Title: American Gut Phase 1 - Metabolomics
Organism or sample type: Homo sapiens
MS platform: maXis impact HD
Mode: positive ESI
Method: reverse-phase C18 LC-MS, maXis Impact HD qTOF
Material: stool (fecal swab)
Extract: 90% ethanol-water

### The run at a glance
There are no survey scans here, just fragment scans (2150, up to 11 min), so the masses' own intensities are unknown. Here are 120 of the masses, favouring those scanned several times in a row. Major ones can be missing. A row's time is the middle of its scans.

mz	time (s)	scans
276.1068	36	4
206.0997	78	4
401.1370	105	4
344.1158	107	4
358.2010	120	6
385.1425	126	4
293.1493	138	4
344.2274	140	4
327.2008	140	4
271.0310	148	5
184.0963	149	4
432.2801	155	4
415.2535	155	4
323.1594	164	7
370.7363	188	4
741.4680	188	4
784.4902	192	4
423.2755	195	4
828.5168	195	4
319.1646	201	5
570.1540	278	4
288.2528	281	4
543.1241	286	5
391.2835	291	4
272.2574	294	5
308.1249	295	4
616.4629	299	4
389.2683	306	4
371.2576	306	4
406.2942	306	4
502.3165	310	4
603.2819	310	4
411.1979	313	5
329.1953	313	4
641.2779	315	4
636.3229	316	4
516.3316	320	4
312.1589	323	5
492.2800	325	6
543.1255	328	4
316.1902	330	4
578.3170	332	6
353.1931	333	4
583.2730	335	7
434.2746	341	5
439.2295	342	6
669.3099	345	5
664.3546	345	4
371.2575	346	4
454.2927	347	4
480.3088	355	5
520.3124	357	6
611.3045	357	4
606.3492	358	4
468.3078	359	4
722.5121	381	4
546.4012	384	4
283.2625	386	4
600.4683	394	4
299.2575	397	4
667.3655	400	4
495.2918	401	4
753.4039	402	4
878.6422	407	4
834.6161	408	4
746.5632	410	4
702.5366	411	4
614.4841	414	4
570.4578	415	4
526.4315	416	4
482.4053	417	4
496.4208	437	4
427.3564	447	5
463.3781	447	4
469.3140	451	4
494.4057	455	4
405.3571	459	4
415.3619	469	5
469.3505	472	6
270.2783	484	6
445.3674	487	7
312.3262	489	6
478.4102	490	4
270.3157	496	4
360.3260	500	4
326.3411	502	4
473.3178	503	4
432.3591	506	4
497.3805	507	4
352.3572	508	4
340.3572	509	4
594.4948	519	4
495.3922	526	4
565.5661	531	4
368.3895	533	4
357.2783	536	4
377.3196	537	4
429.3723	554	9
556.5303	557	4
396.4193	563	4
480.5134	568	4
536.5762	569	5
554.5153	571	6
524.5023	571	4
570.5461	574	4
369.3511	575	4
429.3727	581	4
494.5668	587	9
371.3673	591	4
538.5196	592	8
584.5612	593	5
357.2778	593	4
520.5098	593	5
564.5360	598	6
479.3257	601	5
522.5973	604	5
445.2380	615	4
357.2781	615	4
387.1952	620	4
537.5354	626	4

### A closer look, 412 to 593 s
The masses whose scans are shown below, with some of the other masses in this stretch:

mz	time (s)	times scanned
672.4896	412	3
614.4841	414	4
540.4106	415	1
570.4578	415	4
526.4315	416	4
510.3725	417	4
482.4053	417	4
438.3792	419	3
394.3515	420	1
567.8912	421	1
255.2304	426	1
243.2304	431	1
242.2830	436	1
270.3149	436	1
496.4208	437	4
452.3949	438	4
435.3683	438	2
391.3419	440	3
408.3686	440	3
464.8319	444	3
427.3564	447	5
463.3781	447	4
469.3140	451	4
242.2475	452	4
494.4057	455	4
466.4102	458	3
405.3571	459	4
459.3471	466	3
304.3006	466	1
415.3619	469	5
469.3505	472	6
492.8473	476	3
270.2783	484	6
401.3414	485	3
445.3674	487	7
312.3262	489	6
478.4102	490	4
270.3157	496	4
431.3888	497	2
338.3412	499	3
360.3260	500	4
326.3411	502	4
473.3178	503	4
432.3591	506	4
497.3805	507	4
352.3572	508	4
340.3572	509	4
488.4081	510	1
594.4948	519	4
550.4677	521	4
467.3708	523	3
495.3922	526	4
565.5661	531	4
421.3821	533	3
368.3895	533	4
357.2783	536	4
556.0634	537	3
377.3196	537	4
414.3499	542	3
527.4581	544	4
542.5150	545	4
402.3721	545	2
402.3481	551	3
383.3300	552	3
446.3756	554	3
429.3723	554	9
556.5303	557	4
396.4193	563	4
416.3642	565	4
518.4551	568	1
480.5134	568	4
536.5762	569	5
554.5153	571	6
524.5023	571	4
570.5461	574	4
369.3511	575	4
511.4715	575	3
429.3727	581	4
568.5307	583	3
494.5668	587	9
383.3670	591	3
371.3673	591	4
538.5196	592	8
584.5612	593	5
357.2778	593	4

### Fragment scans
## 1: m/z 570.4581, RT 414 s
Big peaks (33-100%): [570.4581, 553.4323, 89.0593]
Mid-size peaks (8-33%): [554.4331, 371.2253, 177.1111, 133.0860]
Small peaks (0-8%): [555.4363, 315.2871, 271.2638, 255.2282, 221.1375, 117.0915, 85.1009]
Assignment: Tentative composition C29H64NO9+. This scan alone may not settle the call.
Peaks:
570.4581 = C29H64NO9+ precursor
371.2253 = C16H35O9+
89.0593 = C4H9O2+
85.1009 = C6H13+

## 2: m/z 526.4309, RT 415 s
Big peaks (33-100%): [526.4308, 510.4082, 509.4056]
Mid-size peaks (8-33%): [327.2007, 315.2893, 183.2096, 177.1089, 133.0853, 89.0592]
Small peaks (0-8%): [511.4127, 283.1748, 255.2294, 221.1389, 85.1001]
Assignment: Tentative composition C27H60NO8+. This ion alone may not settle the call.

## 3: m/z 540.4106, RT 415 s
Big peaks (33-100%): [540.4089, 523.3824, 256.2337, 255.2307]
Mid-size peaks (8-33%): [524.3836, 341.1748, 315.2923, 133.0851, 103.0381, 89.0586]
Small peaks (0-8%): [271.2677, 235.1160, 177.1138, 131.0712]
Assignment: Likely CCCCCCCCCCCCCOCCOCCOCCOCCOCCOCCOCC(=O)O or a close isomer (C27H54O9, [M+NH4]+).
Peaks:
540.4089 = C27H58NO9+ precursor
523.3824 = C27H55O9+ (loss of NH3)
255.2307 = C16H31O2+
235.1160 = C10H19O6+
103.0381 = C4H7O3+
89.0586 = C4H9O2+

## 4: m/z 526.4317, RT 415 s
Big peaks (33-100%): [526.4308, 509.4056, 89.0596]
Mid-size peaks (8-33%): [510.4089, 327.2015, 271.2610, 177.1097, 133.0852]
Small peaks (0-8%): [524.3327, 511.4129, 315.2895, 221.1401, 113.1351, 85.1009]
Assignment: Tentative composition C27H60NO8+. This ion alone may not settle the call.

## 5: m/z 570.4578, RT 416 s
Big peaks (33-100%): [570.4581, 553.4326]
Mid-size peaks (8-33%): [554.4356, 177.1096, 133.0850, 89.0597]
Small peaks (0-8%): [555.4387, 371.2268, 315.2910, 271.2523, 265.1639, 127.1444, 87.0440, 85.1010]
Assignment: Tentative composition C29H64NO9+. This scan alone may not settle the call.

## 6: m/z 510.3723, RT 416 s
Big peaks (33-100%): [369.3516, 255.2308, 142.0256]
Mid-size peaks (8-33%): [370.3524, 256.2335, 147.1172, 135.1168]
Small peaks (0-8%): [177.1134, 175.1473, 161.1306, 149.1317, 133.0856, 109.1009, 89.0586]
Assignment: Tentatively CC(C)CCCC(C)C1CCC2C3CC=C4CC(OP(=O)(O)OCCN)CCC4(C)C3CCC12C or a related isomer (C29H52NO4P, [M+H]+). This scan alone may not settle the call.
Possible structures (probability):
CC(C)CCCC(C)C1CCC2C3CC=C4CC(OP(=O)(O)OCCN)CCC4(C)C3CCC12C as [M+H]+, p=33%
CC(C)CCCC(C)C1CCC2C3CC=C4CC(OP5(=O)OCCO5)CCC4(C)C3CCC12C as [M+NH4]+, p=3%
not listed, p=64%
Peaks:
369.3516 = C27H45+
175.1473 = C13H19+
149.1317 = C11H17+
142.0256 = C2H9NO4P+
135.1168 = C10H15+
109.1009 = C8H13+

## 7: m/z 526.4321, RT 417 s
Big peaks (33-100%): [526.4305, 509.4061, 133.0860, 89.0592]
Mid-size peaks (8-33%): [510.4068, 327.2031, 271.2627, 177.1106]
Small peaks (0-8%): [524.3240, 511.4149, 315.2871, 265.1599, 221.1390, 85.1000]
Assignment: Tentative composition C27H60NO8+. This ion alone may not settle the call.

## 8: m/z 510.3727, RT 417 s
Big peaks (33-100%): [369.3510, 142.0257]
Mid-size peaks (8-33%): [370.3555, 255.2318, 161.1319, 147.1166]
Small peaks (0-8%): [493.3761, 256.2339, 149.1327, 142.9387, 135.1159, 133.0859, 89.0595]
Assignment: Tentatively CC(C)CCCC(C)C1CCC2C3CC=C4CC(OP(=O)(O)OCCN)CCC4(C)C3CCC12C or a related isomer (C29H52NO4P, [M+H]+). This scan alone may not settle the call.
Possible structures (probability):
CC(C)CCCC(C)C1CCC2C3CC=C4CC(OP(=O)(O)OCCN)CCC4(C)C3CCC12C as [M+H]+, p=33%
CC(C)CCCC(C)C1CCC2C3CC=C4CC(OP5(=O)OCCO5)CCC4(C)C3CCC12C as [M+NH4]+, p=3%
not listed, p=64%
Peaks:
369.3510 = C27H45+
161.1319 = C12H17+
149.1327 = C11H17+
147.1166 = C11H15+
142.0257 = C2H9NO4P+
135.1159 = C10H15+

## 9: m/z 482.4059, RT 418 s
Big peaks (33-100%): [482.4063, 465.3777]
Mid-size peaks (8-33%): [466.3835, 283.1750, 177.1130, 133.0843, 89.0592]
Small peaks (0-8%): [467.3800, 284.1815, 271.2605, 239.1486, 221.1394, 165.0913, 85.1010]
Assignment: C25H56NO7+; most likely C25H52O7 as [M+NH4]+. No structure assigned. Class: Organooxygen compounds.
Possible structures for C25H52O7 [M+NH4]+ (probability):
CCCCCCCCCCCCCOCCOCCOCCOCCOCCOCCO, p=33%
CC(C)CCCCCCCCCCOCCOCCOCCOCCOCCOCCO, p=15%
not listed, p=52%
Peaks:
482.4063 = C25H56NO7+ precursor
465.3777 = C25H53O7+ (loss of NH3)
283.1750 = C12H27O7+
239.1486 = C10H23O6+

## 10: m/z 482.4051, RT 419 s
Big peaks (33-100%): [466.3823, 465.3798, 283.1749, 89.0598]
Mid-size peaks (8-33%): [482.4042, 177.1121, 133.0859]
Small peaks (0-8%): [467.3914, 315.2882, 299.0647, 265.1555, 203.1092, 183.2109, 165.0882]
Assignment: Tentative composition C25H56NO7+. This scan alone may not settle the call.

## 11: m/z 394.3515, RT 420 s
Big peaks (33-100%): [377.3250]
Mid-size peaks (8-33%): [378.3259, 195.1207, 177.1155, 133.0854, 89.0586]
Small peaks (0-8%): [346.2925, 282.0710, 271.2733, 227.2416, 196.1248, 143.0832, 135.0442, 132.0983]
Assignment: C21H48NO5+; most likely C21H44O5 as [M+NH4]+. No structure assigned.
Possible structures for C21H44O5 [M+NH4]+ (probability):
2-[2-[2-(2-tridecoxyethoxy)ethoxy]ethoxy]ethanol, CCCCCCCCCCCCCOCCOCCOCCOCCO, p=24%
2-[2-[2-[2-(11-methyldodecoxy)ethoxy]ethoxy]ethoxy]ethanol, CC(C)CCCCCCCCCCOCCOCCOCCOCCO, p=3%
not listed, p=73%
Peaks:
377.3250 = C21H45O5+ (loss of NH3)
195.1207 = C8H19O5+

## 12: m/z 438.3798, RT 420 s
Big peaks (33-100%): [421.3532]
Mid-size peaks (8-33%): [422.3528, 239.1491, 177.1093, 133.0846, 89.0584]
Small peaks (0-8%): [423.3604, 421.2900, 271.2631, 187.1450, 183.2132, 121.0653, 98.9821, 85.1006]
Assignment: Tentative composition C23H52NO6+. This ion alone may not settle the call.

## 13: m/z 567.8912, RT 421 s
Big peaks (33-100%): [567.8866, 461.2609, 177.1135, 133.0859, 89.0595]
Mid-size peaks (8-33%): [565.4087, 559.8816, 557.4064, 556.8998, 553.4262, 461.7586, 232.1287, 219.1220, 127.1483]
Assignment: Fragments with one fitting formula: 127.1483 C9H19+, 89.0595 C4H9O2+. Possible markers: 89.0595 (polyethylene glycol unit). No confident formula. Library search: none.

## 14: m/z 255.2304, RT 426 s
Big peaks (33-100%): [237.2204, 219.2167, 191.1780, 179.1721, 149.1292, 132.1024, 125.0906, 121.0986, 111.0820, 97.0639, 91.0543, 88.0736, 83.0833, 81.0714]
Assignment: The ion is C16H31O2+. This scan alone may not settle the call. Much of the strong signal is not assigned to this ion.

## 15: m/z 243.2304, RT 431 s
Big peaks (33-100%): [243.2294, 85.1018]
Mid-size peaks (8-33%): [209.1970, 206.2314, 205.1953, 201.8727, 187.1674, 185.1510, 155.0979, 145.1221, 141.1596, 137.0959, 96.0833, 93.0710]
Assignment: The ion is C15H31O2+. This scan alone may not settle the call.

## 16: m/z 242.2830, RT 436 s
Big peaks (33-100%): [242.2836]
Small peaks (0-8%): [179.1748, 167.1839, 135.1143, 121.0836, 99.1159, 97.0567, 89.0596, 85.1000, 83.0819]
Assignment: Tentative composition C16H36N+.

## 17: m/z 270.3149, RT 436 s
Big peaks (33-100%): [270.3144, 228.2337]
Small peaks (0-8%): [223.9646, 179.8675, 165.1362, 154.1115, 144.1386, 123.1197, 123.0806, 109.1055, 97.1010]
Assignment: Tentative composition C18H40N+.

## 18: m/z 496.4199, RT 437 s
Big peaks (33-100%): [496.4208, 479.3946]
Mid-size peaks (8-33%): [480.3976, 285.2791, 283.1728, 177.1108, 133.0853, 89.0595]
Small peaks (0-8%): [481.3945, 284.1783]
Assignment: Tentatively 3,6,9,12,15,18-Hexaoxadotriacontan-1-ol, CCCCCCCCCCCCCCOCCOCCOCCOCCOCCOCCO or a related isomer (C26H54O7, [M+NH4]+).
Peaks:
496.4208 = C26H58NO7+ precursor
479.3946 = C26H55O7+ (loss of NH3)
283.1728 = C12H27O7+

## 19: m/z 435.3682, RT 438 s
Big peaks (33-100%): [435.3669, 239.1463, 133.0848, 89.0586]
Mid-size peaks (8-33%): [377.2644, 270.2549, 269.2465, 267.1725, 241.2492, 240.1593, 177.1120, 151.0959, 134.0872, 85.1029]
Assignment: C24H51O6+; most likely C24H50O6 as [M+H]+. No structure assigned.
Possible structures for C24H50O6 [M+H]+ (probability):
CCCCCCCCCCCCCCOCCOCCOCCOCCOCCO, p=38%
CCCCCCCCOCCOCCOCCOCCOCCOCCCCCC, p=19%
CCCCCCCOCCOCCOCCOCCOCCOCCCCCCC, p=4%
CCCCCCCCCCOCCOCCOCCOCCOCCOCCCC, p=3%
not listed, p=36%
Peaks:
435.3669 = C24H51O6+ precursor
239.1463 = C10H23O6+
151.0959 = C6H15O4+

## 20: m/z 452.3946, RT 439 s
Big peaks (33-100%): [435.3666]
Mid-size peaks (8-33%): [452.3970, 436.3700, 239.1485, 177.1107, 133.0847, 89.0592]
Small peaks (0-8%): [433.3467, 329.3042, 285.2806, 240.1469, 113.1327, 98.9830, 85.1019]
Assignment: Appears at about the same time as scan 19, and together they fit one molecule, C24H50O6, as [M+H]+ there and [M+NH4]+ here. Tentatively CCCCCCCCCCCCCCOCCOCCOCCOCCOCCO or a related isomer (C24H50O6, [M+NH4]+). Class: Organooxygen compounds.
Peaks:
452.3970 = C24H54NO6+ precursor
435.3666 = C24H51O6+ (loss of NH3)
239.1485 = C10H23O6+

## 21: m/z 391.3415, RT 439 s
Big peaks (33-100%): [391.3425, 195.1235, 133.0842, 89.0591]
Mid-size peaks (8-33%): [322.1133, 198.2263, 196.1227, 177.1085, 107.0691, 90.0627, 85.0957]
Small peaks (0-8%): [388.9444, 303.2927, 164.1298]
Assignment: Tentative composition C22H47O5+. This scan alone may not settle the call.

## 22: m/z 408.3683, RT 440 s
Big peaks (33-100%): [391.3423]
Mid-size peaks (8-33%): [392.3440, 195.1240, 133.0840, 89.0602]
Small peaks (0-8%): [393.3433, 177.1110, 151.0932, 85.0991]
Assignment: The ion is C22H50NO5+. This scan alone may not settle the call.

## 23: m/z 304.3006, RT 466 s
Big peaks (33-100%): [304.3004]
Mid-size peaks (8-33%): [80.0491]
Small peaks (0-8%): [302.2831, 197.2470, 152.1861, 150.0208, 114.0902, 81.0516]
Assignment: The ion is C21H38N+. Class: Pyridines and derivatives.
Peaks:
304.3004 = C21H38N+ precursor
80.0491 = C5H6N+

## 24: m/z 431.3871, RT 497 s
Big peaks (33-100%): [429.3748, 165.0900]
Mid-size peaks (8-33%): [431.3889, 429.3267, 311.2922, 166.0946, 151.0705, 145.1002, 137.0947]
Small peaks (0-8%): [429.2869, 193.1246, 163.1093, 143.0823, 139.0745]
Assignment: The ion is C29H51O2+.
Peaks:
431.3889 = C29H51O2+ precursor
311.2922 = C20H39O2+
165.0900 = C10H13O2+
145.1002 = C11H13+
139.0745 = C8H11O2+
137.0947 = C9H13O+

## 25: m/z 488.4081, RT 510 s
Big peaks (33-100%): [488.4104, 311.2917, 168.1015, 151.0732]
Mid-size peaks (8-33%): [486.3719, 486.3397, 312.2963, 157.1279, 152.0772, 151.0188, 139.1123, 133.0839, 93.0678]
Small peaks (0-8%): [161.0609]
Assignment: C31H54NO3+; most likely C31H53NO3 as [M+H]+. No structure assigned.

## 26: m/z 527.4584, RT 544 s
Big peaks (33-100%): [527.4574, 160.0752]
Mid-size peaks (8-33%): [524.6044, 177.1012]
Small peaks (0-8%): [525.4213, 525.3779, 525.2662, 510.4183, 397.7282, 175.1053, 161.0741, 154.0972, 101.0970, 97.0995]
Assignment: Likely N-lignoceroyl-5-hydroxytryptamide, CCCCCCCCCCCCCCCCCCCCCCCC(=O)NCCc1c[nH]c2ccc(O)cc12 or a close isomer (C34H58N2O2, [M+H]+).
Possible structures for C34H58N2O2 [M+H]+ (probability):
N-lignoceroyl-5-hydroxytryptamide, CCCCCCCCCCCCCCCCCCCCCCCC(=O)NCCc1c[nH]c2ccc(O)cc12, p=43%
not listed, p=57%
Peaks:
527.4574 = C34H59N2O2+ precursor
160.0752 = C10H10NO+

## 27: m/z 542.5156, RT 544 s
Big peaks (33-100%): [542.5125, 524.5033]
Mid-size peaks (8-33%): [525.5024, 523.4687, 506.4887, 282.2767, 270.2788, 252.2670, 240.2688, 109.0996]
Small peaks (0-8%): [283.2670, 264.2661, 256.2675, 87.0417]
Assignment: Likely the lipid Cer 33:0;O3 (C33H67NO4, [M+H]+).
Peaks:
542.5125 = C33H68NO4+ precursor
524.5033 = C33H66NO3+ (loss of H2O)
506.4887 = C33H64NO2+ (loss of 2 H2O)
282.2767 = C18H36NO+
270.2788 = C17H36NO+
264.2661 = C18H34N+
252.2670 = C17H34N+
240.2688 = C16H34N+
109.0996 = C8H13+

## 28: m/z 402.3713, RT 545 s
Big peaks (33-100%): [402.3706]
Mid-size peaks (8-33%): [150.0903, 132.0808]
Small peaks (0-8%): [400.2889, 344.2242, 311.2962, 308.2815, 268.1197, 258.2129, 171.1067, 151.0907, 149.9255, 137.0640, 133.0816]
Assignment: Tentative composition C27H48NO+. This scan alone may not settle the call.
Possible structures for C27H47NO [M+H]+ (probability):
2,3-dimethyl-4-octadecylbenzamide, CCCCCCCCCCCCCCCCCCc1ccc(C(N)=O)c(C)c1C, p=9%
2,4-dimethyl-3-octadecylbenzamide, CCCCCCCCCCCCCCCCCCc1c(C)ccc(C(N)=O)c1C, p=4%
N-[2-(4-methylphenyl)ethyl]octadecanamide, CCCCCCCCCCCCCCCCCC(=O)NCCc1ccc(C)cc1, p=3%
not listed, p=84%
Peaks:
402.3706 = C27H48NO+ precursor
150.0903 = C9H12NO+
132.0808 = C9H10N+

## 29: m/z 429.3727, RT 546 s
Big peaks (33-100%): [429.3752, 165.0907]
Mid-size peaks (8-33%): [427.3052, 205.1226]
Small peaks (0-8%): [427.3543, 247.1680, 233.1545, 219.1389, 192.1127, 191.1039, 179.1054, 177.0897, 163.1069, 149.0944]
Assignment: Candidate ion formulas, none certain: C29H49O2+ 0.68. Under C29H49O2+: assigned product ions: 247.1680 C16H23O2+, 205.1226 C13H17O2+, 179.1054 C11H15O2+, 177.0897 C11H13O2+, 165.0907 C10H13O2+, 149.0944 C10H13O+. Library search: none.

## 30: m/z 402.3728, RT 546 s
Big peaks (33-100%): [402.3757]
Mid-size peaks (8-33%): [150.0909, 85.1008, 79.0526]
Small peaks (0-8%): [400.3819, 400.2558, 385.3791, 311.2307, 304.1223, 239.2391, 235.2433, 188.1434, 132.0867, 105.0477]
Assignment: Fragments with one fitting formula: 150.0909 C9H12NO+, 85.1008 C6H13+. No confident formula. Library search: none.

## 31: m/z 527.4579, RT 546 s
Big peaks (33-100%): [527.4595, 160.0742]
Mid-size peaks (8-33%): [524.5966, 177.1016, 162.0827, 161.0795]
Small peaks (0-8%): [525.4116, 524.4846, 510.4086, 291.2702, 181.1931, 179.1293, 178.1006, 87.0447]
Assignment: No confident formula. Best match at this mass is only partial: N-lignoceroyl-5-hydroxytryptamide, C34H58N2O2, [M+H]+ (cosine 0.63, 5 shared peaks).

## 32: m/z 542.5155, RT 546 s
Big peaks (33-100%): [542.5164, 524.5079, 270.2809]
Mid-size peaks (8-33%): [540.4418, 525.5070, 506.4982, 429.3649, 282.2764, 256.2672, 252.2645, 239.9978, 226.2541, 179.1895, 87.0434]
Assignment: Fragments with one fitting formula: 87.0434 C4H7O2+. No confident formula. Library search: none.

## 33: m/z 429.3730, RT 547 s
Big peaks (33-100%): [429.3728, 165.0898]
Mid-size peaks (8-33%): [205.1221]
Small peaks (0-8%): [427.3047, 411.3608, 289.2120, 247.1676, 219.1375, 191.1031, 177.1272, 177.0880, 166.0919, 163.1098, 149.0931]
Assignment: The ion is C29H49O2+. This scan alone may not settle the call.
Peaks:
429.3728 = C29H49O2+ precursor
411.3608 = C29H47O+ (loss of H2O)
247.1676 = C16H23O2+
219.1375 = C14H19O2+
205.1221 = C13H17O2+
177.1272 = C12H17O+
165.0898 = C10H13O2+

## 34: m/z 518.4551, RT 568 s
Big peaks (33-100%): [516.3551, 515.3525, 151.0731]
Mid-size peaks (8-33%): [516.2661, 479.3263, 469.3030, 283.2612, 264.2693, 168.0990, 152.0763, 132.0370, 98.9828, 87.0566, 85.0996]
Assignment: Tentative composition C33H60NO3+. This scan alone may not settle the call. Much of the strong signal is not assigned to this ion.

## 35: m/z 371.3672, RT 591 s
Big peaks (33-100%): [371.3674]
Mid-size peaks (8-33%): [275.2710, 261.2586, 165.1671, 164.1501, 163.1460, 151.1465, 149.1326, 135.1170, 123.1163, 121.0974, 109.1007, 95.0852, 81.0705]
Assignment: The ion is C27H47+.
Peaks:
371.3674 = C27H47+ precursor
275.2710 = C20H35+ (loss of C7H12)
151.1465 = C11H19+
149.1326 = C11H17+
135.1170 = C10H15+
123.1163 = C9H15+
109.1007 = C8H13+
95.0852 = C7H11+
81.0705 = C6H9+

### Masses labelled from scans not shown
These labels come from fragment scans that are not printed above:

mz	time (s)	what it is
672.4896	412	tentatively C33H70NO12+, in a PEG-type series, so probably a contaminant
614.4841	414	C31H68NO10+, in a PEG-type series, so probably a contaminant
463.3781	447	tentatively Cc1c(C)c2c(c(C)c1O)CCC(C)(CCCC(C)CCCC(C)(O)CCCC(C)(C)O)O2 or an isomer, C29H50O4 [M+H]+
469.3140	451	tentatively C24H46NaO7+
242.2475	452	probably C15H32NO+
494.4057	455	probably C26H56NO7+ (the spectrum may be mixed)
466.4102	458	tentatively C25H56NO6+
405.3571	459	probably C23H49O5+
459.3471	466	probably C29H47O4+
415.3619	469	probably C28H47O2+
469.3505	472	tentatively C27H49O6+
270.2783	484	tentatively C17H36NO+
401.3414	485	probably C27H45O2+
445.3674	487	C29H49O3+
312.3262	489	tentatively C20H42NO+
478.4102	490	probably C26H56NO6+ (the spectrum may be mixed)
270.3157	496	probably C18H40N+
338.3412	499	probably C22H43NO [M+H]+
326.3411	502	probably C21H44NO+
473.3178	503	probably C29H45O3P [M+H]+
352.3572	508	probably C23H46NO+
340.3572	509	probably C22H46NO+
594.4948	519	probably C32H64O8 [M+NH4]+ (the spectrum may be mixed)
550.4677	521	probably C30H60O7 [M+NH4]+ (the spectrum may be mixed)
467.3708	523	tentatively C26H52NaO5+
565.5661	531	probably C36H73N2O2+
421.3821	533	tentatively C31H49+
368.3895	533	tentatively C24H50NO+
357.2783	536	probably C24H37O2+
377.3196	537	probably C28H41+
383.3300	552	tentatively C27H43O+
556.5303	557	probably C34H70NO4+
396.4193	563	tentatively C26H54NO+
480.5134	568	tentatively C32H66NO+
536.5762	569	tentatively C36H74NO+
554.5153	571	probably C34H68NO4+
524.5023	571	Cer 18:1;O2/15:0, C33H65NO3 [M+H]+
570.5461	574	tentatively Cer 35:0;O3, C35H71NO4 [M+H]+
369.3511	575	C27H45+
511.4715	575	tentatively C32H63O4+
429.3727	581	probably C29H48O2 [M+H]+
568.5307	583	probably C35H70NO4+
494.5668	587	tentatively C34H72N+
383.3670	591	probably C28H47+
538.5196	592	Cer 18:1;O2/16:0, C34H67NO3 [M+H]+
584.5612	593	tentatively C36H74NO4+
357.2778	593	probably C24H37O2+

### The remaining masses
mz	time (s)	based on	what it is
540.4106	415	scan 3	likely CCCCCCCCCCCCCOCCOCCOCCOCCOCCOCCOCC(=O)O or an isomer, C27H54O9 [M+NH4]+, usually a lab contaminant
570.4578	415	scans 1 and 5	tentatively C29H64NO9+, in a PEG-type series, so probably a contaminant
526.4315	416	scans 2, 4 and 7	tentatively C27H60NO8+, in a PEG-type series, so probably a contaminant
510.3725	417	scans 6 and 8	tentatively CC(C)CCCC(C)C1CCC2C3CC=C4CC(OP(=O)(O)OCCN)CCC4(C)C3CCC12C or an isomer, C29H52NO4P [M+H]+
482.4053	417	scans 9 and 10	probably C25H52O7 [M+NH4]+, in a PEG-type series, so probably a contaminant
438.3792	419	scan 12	tentatively C23H52NO6+, in a PEG-type series, so probably a contaminant
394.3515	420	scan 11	probably C21H44O5 [M+NH4]+, in a PEG-type series, so probably a contaminant
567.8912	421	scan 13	unknown
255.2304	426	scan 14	probably C16H31O2+ (the spectrum may be mixed)
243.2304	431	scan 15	probably C15H31O2+
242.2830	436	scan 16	tentatively C16H36N+
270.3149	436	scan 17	tentatively C18H40N+
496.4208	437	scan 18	tentatively 3,6,9,12,15,18-Hexaoxadotriacontan-1-ol or an isomer, C26H54O7 [M+NH4]+, usually a lab contaminant
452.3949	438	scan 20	tentatively CCCCCCCCCCCCCCOCCOCCOCCOCCOCCO or an isomer, C24H50O6 [M+NH4]+, usually a lab contaminant
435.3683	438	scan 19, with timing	probably [M+H]+ of the molecule that gives 452.3949 (tentatively CCCCCCCCCCCCCCOCCOCCOCCOCCOCCO or an isomer), usually a lab contaminant
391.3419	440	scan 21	tentatively C22H47O5+
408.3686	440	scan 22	probably C22H50NO5+
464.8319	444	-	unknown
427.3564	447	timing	probably [M+H-2H2O]+ of the molecule that gives 463.3781 (C29H50O4)
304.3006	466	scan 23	C21H38N+
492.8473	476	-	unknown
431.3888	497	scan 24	C29H51O2+
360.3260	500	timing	probably [M+Na]+ of the molecule that gives 338.3412 (C22H43NO)
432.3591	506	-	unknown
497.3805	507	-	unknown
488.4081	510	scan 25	probably C31H53NO3 [M+H]+
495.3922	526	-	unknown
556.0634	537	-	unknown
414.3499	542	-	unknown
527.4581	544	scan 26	likely N-lignoceroyl-5-hydroxytryptamide or an isomer, C34H58N2O2 [M+H]+
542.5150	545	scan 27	likely Cer 33:0;O3, C33H67NO4 [M+H]+
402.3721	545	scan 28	tentatively C27H48NO+
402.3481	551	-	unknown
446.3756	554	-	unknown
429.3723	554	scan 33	probably C29H49O2+
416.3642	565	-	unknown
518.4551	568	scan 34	tentatively C33H60NO3+ (the spectrum may be mixed)
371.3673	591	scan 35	C27H47+

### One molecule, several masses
- At 438 s, 2 masses probably come from one molecule, tentatively CCCCCCCCCCCCCCOCCOCCOCCOCCOCCO or an isomer (C24H50O6), usually a lab contaminant: 452.3949 [M+NH4]+ and 435.3683 [M+H]+.
- At 447 s, 2 masses probably come from one molecule, tentatively Cc1c(C)c2c(c(C)c1O)CCC(C)(CCCC(C)CCCC(C)(O)CCCC(C)(C)O)O2 or an isomer (C29H50O4): 463.3781 [M+H]+ and 427.3564 [M+H-2H2O]+.
- At 499 s, 2 masses probably come from one molecule, C22H43NO: 338.3412 [M+H]+ and 360.3260 [M+Na]+.